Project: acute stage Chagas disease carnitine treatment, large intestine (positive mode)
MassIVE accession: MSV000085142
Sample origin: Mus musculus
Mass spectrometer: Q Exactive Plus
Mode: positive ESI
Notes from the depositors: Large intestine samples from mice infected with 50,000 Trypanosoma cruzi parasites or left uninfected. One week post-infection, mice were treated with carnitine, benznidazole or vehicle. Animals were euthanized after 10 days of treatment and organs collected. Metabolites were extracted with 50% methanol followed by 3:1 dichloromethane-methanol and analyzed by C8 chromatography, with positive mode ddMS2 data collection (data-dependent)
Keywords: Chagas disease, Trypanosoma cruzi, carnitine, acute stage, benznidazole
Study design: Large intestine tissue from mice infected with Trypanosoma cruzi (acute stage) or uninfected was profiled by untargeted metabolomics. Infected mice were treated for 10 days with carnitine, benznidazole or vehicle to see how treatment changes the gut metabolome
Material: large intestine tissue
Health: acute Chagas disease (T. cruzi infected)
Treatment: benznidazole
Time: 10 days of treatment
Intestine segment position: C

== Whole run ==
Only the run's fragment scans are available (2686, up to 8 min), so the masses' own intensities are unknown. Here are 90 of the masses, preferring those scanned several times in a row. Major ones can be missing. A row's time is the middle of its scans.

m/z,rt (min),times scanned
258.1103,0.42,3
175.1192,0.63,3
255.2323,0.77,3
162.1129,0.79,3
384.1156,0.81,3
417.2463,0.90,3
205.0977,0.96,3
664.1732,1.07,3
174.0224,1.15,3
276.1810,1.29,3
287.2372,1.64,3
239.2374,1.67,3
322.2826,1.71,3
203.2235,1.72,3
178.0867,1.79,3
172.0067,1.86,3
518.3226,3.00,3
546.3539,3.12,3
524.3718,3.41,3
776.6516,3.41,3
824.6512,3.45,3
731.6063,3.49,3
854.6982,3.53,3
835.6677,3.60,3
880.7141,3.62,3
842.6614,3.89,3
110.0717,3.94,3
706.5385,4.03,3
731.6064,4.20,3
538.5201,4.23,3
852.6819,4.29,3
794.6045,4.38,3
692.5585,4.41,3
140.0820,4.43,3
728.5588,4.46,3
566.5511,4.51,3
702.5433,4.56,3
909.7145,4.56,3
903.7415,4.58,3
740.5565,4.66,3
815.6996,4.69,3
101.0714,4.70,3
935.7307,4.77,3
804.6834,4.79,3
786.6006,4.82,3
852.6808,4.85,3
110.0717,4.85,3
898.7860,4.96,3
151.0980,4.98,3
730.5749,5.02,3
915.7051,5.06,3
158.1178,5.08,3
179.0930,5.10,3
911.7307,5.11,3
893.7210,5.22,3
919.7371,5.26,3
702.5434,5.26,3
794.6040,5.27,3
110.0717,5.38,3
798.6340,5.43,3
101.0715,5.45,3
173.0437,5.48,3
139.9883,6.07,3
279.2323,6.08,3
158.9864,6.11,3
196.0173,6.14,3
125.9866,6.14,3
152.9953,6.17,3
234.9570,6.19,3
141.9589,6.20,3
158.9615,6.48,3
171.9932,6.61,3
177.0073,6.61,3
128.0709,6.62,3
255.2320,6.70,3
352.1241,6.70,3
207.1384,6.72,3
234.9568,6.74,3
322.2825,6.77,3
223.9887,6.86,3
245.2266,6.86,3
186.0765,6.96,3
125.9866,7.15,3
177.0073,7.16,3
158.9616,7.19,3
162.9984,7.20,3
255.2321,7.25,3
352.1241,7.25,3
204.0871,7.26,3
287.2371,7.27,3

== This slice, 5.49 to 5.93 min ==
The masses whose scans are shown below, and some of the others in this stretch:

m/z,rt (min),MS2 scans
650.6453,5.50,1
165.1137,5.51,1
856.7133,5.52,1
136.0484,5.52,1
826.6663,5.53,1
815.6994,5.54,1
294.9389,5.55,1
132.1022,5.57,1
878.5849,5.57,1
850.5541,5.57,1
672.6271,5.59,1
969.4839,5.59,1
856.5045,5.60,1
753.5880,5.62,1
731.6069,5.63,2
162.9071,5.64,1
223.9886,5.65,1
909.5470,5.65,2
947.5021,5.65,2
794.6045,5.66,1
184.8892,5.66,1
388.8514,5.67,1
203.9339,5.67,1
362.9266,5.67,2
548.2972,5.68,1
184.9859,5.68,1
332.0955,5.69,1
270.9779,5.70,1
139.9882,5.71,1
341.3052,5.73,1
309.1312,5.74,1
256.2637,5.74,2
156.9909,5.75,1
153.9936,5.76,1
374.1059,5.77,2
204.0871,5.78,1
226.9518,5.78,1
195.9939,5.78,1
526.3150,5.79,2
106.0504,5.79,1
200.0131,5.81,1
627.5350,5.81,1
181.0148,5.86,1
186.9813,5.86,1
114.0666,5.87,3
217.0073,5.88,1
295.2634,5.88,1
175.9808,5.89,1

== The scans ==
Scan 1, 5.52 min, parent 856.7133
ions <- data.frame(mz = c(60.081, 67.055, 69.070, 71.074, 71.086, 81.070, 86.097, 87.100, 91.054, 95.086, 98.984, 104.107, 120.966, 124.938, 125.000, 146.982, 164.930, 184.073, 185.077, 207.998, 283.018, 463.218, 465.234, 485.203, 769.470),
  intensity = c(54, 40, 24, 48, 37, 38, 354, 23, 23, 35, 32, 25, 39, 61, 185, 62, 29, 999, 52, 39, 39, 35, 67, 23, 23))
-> C50H99NO7P+; most likely C50H98NO7P as [M+H]+. No structure assigned.
Peak assignments:
- 60.081 = C3H10N+
- 67.055 = C5H7+
- 86.097 = C5H12N+
- 125.000 = C2H6O4P+
- 184.073 = C5H15NO4P+

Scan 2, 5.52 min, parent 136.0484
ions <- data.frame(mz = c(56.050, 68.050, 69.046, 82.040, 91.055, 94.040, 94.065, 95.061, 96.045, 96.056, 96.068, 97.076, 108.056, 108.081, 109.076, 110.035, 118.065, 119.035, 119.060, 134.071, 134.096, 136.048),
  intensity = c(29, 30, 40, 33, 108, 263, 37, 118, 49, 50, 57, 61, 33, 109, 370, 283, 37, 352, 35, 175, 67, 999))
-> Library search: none. Formula: undetermined. Low-mass fragments fit 94.040 C4H4N3+, 82.040 C3H4N3+, 69.046 C3H5N2+, 68.050 C4H6N+, 56.050 C3H6N+.

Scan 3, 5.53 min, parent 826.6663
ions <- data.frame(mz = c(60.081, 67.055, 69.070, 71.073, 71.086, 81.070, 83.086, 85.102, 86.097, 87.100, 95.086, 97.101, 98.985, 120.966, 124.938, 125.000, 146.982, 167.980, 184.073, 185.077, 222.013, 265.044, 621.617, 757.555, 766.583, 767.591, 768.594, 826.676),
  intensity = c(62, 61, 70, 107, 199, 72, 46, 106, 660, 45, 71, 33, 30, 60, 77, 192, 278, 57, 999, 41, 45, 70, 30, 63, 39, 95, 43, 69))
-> Tentative composition C46H94NNaO7P+. Likely class: Glycerophospholipids. This ion alone may not settle the call.
Peak assignments:
- 60.081 = C3H10N+
- 67.055 = C5H7+
- 69.070 = C5H9+
- 71.086 = C5H11+
- 81.070 = C6H9+
- 83.086 = C6H11+
- 85.102 = C6H13+
- 86.097 = C5H12N+
- 95.086 = C7H11+
- 146.982 = C2H5NaO4P+
- 767.591 = C43H85NaO7P+
- 826.676 = C46H94NNaO7P+ (precursor)

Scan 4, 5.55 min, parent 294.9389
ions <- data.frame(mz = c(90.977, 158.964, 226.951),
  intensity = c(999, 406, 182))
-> Reads as salt cluster ion.

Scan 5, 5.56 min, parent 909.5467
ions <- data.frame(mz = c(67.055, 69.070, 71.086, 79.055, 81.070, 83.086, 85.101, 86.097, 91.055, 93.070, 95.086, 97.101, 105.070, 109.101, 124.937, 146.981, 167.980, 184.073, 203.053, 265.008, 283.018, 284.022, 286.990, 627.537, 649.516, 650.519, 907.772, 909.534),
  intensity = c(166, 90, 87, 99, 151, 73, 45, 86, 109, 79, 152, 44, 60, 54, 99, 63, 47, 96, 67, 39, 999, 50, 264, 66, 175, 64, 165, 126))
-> C47H83NaO13P+; most likely C47H83O13P as [M+Na]+. No structure assigned. Likely class: Glycerophospholipids.
Peak assignments:
- 67.055 = C5H7+
- 69.070 = C5H9+
- 71.086 = C5H11+
- 79.055 = C6H7+
- 81.070 = C6H9+
- 83.086 = C6H11+
- 85.101 = C6H13+
- 91.055 = C7H7+
- 93.070 = C7H9+
- 95.086 = C7H11+
- 97.101 = C7H13+
- 105.070 = C8H9+
- 109.101 = C8H13+
- 146.981 = C2H5NaO4P+
- 203.053 = C6H12NaO6+
- 283.018 = C6H13NaO9P+

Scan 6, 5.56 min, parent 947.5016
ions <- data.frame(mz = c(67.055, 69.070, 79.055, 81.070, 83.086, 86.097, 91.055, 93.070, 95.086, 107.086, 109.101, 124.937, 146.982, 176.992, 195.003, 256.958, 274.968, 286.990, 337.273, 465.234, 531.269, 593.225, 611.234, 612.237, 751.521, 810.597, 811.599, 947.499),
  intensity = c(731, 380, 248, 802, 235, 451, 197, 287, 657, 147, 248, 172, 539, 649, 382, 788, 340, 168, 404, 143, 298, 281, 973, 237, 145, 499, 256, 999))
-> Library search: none. Formula: undetermined. Low-mass fragments fit 109.101 C8H13+, 107.086 C8H11+, 95.086 C7H11+, 93.070 C7H9+, 91.055 C7H7+, 86.097 C5H12N+, 83.086 C6H11+, 81.070 C6H9+, 79.055 C6H7+, 69.070 C5H9+, 67.055 C5H7+. Commonly read as 91.055 (benzyl or tropylium), 86.097 (leucine or isoleucine immonium), though other structures fit.

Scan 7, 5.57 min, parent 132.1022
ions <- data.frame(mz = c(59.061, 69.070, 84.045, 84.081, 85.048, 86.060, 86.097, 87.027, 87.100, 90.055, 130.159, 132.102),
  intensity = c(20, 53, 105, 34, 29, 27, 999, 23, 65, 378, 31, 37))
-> [M+H]+ of C6H13NO2; a weak lead is Leucine, CC(C)CC(N)C(=O)O or something close to it. Likely class: Carboxylic acids and derivatives.
Peak assignments:
- 69.070 = C5H9+
- 84.045 = C4H6NO+
- 86.097 = C5H12N+
- 90.055 = C3H8NO2+
- 132.102 = C6H14NO2+ (precursor)

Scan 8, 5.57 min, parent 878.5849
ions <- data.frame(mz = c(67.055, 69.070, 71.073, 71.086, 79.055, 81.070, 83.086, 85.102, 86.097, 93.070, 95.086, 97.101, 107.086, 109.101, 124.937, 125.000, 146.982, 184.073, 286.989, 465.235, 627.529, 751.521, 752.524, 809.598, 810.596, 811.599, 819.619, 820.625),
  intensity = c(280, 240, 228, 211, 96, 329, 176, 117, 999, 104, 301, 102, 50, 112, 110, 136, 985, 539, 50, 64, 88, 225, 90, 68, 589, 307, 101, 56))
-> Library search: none. Formula: undetermined. Low-mass fragments fit 109.101 C8H13+, 107.086 C8H11+, 97.101 C7H13+, 95.086 C7H11+, 93.070 C7H9+, 86.097 C5H12N+, 85.102 C6H13+, 83.086 C6H11+, 81.070 C6H9+, 79.055 C6H7+, 71.086 C5H11+, 69.070 C5H9+, 67.055 C5H7+.

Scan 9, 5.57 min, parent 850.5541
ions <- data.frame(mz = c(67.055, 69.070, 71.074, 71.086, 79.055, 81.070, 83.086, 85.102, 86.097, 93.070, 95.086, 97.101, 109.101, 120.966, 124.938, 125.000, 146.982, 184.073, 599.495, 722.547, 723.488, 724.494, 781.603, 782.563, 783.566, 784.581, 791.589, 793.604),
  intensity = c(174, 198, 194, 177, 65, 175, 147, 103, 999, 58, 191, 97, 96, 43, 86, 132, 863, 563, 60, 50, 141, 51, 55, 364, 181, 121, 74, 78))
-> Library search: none. Formula: undetermined. Low-mass fragments fit 109.101 C8H13+, 97.101 C7H13+, 95.086 C7H11+, 93.070 C7H9+, 86.097 C5H12N+, 85.102 C6H13+, 83.086 C6H11+, 81.070 C6H9+, 79.055 C6H7+, 71.086 C5H11+, 69.070 C5H9+, 67.055 C5H7+.

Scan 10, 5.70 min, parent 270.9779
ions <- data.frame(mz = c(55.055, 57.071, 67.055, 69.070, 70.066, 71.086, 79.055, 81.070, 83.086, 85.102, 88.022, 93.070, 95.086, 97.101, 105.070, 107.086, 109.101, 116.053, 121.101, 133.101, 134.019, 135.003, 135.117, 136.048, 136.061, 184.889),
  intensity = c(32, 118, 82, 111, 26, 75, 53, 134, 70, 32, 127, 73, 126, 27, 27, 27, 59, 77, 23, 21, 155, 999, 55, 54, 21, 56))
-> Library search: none. Formula: undetermined. Low-mass fragments fit 69.070 C5H9+, 67.055 C5H7+, 57.071 C4H9+.

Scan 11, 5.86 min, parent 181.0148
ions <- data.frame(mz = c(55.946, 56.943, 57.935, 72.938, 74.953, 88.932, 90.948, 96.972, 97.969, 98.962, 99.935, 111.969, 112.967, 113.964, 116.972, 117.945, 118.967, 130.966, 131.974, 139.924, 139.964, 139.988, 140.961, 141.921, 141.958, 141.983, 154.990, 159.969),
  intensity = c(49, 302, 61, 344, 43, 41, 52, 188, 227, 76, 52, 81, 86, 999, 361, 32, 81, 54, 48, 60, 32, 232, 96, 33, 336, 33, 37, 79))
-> Reads as inorganic or metal-containing ion.

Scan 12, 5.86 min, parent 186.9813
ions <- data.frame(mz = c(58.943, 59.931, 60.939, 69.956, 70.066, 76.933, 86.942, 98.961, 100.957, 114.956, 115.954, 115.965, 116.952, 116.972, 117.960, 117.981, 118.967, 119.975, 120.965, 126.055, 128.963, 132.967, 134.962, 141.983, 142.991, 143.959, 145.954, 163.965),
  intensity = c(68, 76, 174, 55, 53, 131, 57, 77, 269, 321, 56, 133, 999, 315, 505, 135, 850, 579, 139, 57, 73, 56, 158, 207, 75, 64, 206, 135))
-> Reads as inorganic or metal-containing ion.

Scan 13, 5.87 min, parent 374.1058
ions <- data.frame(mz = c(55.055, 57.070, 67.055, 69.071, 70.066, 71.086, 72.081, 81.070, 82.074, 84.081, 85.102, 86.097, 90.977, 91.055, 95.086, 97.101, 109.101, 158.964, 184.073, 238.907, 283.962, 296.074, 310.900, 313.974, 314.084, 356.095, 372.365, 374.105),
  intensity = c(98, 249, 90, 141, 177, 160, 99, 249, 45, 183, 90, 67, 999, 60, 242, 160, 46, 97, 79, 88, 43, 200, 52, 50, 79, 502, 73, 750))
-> C13H21NNaO10+; most likely C13H21NO10 as [M+Na]+. No structure assigned. This scan alone may not settle the call.
Ranked candidates for C13H21NO10 [M+Na]+:
- N-Acetyl-9-O-acetylneuraminic acid, CC(=O)NC1C(O)CC(O)(C(=O)O)OC1C(O)C(O)COC(C)=O (0.11)
- CC(=O)NC1C(OC(C)=O)CC(O)(C(=O)O)OC1C(O)C(O)CO (0.06)
- 7-O-Acetyl-N-acetylneuraminic acid, CC(=O)NC1C(O)CC(O)(C(=O)O)OC1C(OC(C)=O)C(O)CO (0.03)
- CC(=O)NC1C(C(O)C(O)CO)OC(O)(C(=O)O)CC1(O)C(C)=O (0.03)
- CC(=O)NC1C(O)CC(O)(C(=O)O)OC1C(O)C(CO)OC(C)=O (0.03)
- something else (0.74)
Peak assignments:
- 55.055 = C4H7+
- 57.070 = C4H9+
- 67.055 = C5H7+
- 69.071 = C5H9+
- 70.066 = C4H8N+
- 71.086 = C5H11+
- 72.081 = C4H10N+
- 81.070 = C6H9+
- 84.081 = C5H10N+
- 85.102 = C6H13+
- 86.097 = C5H12N+
- 91.055 = C7H7+
- 95.086 = C7H11+
- 97.101 = C7H13+
- 109.101 = C8H13+
- 296.074 = C11H15NNaO7+
- 314.084 = C11H17NNaO8+
- 356.095 = C13H19NNaO9+
- 374.105 = C13H21NNaO10+ (precursor)

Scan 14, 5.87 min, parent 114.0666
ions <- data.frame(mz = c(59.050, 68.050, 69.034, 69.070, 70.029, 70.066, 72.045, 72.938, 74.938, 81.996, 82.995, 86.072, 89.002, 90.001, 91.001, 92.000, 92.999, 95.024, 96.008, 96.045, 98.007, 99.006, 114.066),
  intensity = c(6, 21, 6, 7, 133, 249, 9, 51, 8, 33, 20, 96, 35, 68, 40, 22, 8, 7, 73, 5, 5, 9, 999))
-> Ion formula C4H8N3O+; adduct and structure open.

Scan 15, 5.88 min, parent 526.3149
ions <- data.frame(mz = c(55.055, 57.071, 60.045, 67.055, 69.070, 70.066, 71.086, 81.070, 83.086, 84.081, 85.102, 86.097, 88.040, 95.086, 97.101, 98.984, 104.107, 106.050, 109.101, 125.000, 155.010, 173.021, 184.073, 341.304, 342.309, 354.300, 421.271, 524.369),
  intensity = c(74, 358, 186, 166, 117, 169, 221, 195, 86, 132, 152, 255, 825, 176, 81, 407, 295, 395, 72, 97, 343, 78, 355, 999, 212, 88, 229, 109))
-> Ion formula C24H49NO9P+; adduct and structure open. Likely class: Glycerophospholipids.
Peak assignments:
- 55.055 = C4H7+
- 57.071 = C4H9+
- 60.045 = C2H6NO+
- 67.055 = C5H7+
- 69.070 = C5H9+
- 70.066 = C4H8N+
- 71.086 = C5H11+
- 81.070 = C6H9+
- 83.086 = C6H11+
- 84.081 = C5H10N+
- 85.102 = C6H13+
- 86.097 = C5H12N+
- 88.040 = C3H6NO2+
- 95.086 = C7H11+
- 97.101 = C7H13+
- 98.984 = H4O4P+
- 104.107 = C5H14NO+
- 106.050 = C3H8NO3+
- 109.101 = C8H13+
- 125.000 = C2H6O4P+
- 155.010 = C3H8O5P+
- 173.021 = C3H10O6P+
- 184.073 = C5H15NO4P+
- 354.300 = C21H40NO3+
- 421.271 = C21H42O6P+

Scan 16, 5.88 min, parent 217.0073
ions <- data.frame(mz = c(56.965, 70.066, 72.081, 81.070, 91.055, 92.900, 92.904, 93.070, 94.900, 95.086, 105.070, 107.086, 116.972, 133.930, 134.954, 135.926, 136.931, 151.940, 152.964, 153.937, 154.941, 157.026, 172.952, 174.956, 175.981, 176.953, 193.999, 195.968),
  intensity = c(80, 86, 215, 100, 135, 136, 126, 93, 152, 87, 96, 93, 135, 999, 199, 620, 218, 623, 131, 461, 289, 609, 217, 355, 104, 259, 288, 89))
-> Reads as inorganic or metal-containing ion. This scan alone may not settle the call.

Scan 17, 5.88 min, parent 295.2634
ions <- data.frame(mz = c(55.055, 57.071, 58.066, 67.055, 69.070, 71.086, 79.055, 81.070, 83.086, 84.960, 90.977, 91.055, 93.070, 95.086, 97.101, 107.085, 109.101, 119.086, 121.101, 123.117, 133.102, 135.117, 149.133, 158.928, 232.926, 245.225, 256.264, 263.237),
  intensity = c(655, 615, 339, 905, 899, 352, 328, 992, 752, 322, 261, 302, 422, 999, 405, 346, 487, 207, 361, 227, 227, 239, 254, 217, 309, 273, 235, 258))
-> A weak lead: FA 18:1;O methyl ester, C19H36O3, [M+H-H2O]+.
Peak assignments:
- 55.055 = C4H7+
- 57.071 = C4H9+
- 67.055 = C5H7+
- 69.070 = C5H9+
- 71.086 = C5H11+
- 79.055 = C6H7+
- 81.070 = C6H9+
- 83.086 = C6H11+
- 91.055 = C7H7+
- 93.070 = C7H9+
- 95.086 = C7H11+
- 97.101 = C7H13+
- 107.085 = C8H11+
- 109.101 = C8H13+
- 119.086 = C9H11+
- 121.101 = C9H13+
- 123.117 = C9H15+
- 133.102 = C10H13+
- 135.117 = C10H15+
- 149.133 = C11H17+
- 263.237 = C18H31O+

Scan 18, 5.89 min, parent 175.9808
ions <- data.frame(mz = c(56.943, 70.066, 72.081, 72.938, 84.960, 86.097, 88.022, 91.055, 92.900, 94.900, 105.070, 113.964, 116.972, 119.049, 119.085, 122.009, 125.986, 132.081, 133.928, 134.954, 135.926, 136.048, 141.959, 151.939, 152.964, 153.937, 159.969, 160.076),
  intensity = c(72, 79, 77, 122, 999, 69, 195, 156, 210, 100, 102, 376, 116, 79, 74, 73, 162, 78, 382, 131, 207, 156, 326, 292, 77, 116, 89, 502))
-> Reads as inorganic or metal-containing ion.

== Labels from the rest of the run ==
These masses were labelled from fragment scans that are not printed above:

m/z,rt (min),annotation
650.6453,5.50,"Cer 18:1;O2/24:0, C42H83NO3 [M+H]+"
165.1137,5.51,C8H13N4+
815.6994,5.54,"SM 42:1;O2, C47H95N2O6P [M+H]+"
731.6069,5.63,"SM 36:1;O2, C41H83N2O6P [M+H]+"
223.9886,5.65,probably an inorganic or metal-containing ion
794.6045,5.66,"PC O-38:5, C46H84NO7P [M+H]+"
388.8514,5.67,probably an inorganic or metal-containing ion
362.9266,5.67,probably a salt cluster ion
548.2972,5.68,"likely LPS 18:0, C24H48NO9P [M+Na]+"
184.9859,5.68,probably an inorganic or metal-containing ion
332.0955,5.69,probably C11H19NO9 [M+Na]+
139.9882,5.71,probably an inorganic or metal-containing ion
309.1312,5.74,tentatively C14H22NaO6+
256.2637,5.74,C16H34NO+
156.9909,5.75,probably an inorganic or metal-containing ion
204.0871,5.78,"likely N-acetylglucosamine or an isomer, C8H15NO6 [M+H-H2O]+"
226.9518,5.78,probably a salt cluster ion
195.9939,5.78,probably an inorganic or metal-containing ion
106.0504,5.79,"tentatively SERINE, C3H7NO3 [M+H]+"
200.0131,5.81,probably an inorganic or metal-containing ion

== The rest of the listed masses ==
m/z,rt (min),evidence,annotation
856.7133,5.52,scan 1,probably C50H98NO7P [M+H]+
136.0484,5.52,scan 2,no label
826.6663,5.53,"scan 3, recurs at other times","tentatively C46H94NNaO7P+ (perhaps background, or a peak's tail)"
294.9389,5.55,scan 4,probably a salt cluster ion
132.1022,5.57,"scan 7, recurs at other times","tentatively Leucine or an isomer, C6H13NO2 [M+H]+ (perhaps background, or a peak's tail)"
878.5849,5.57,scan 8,no label
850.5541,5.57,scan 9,no label
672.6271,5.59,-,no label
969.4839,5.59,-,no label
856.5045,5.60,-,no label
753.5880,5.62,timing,probably [M+Na]+ of the molecule that gives 731.6069 (SM 36:1;O2)
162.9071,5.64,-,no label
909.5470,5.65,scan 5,probably C47H83O13P [M+Na]+
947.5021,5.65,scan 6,no label
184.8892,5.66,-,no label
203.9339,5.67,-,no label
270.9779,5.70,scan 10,no label
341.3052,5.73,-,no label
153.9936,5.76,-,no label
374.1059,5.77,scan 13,probably C13H21NO10 [M+Na]+
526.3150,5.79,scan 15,C24H49NO9P+
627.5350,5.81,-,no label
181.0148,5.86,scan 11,probably an inorganic or metal-containing ion
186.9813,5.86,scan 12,probably an inorganic or metal-containing ion
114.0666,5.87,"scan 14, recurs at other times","probably C4H8N3O+ (perhaps background, or a peak's tail)"
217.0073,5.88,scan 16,probably an inorganic or metal-containing ion
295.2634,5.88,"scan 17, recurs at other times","tentatively FA 18:1;O methyl ester, C19H36O3 [M+H-H2O]+ (perhaps background, or a peak's tail)"
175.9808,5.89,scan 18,probably an inorganic or metal-containing ion

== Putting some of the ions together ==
- At 5.63 min, 2 masses probably come from one molecule, SM 36:1;O2 (C41H83N2O6P): 731.6069 [M+H]+ and 753.5880 [M+Na]+.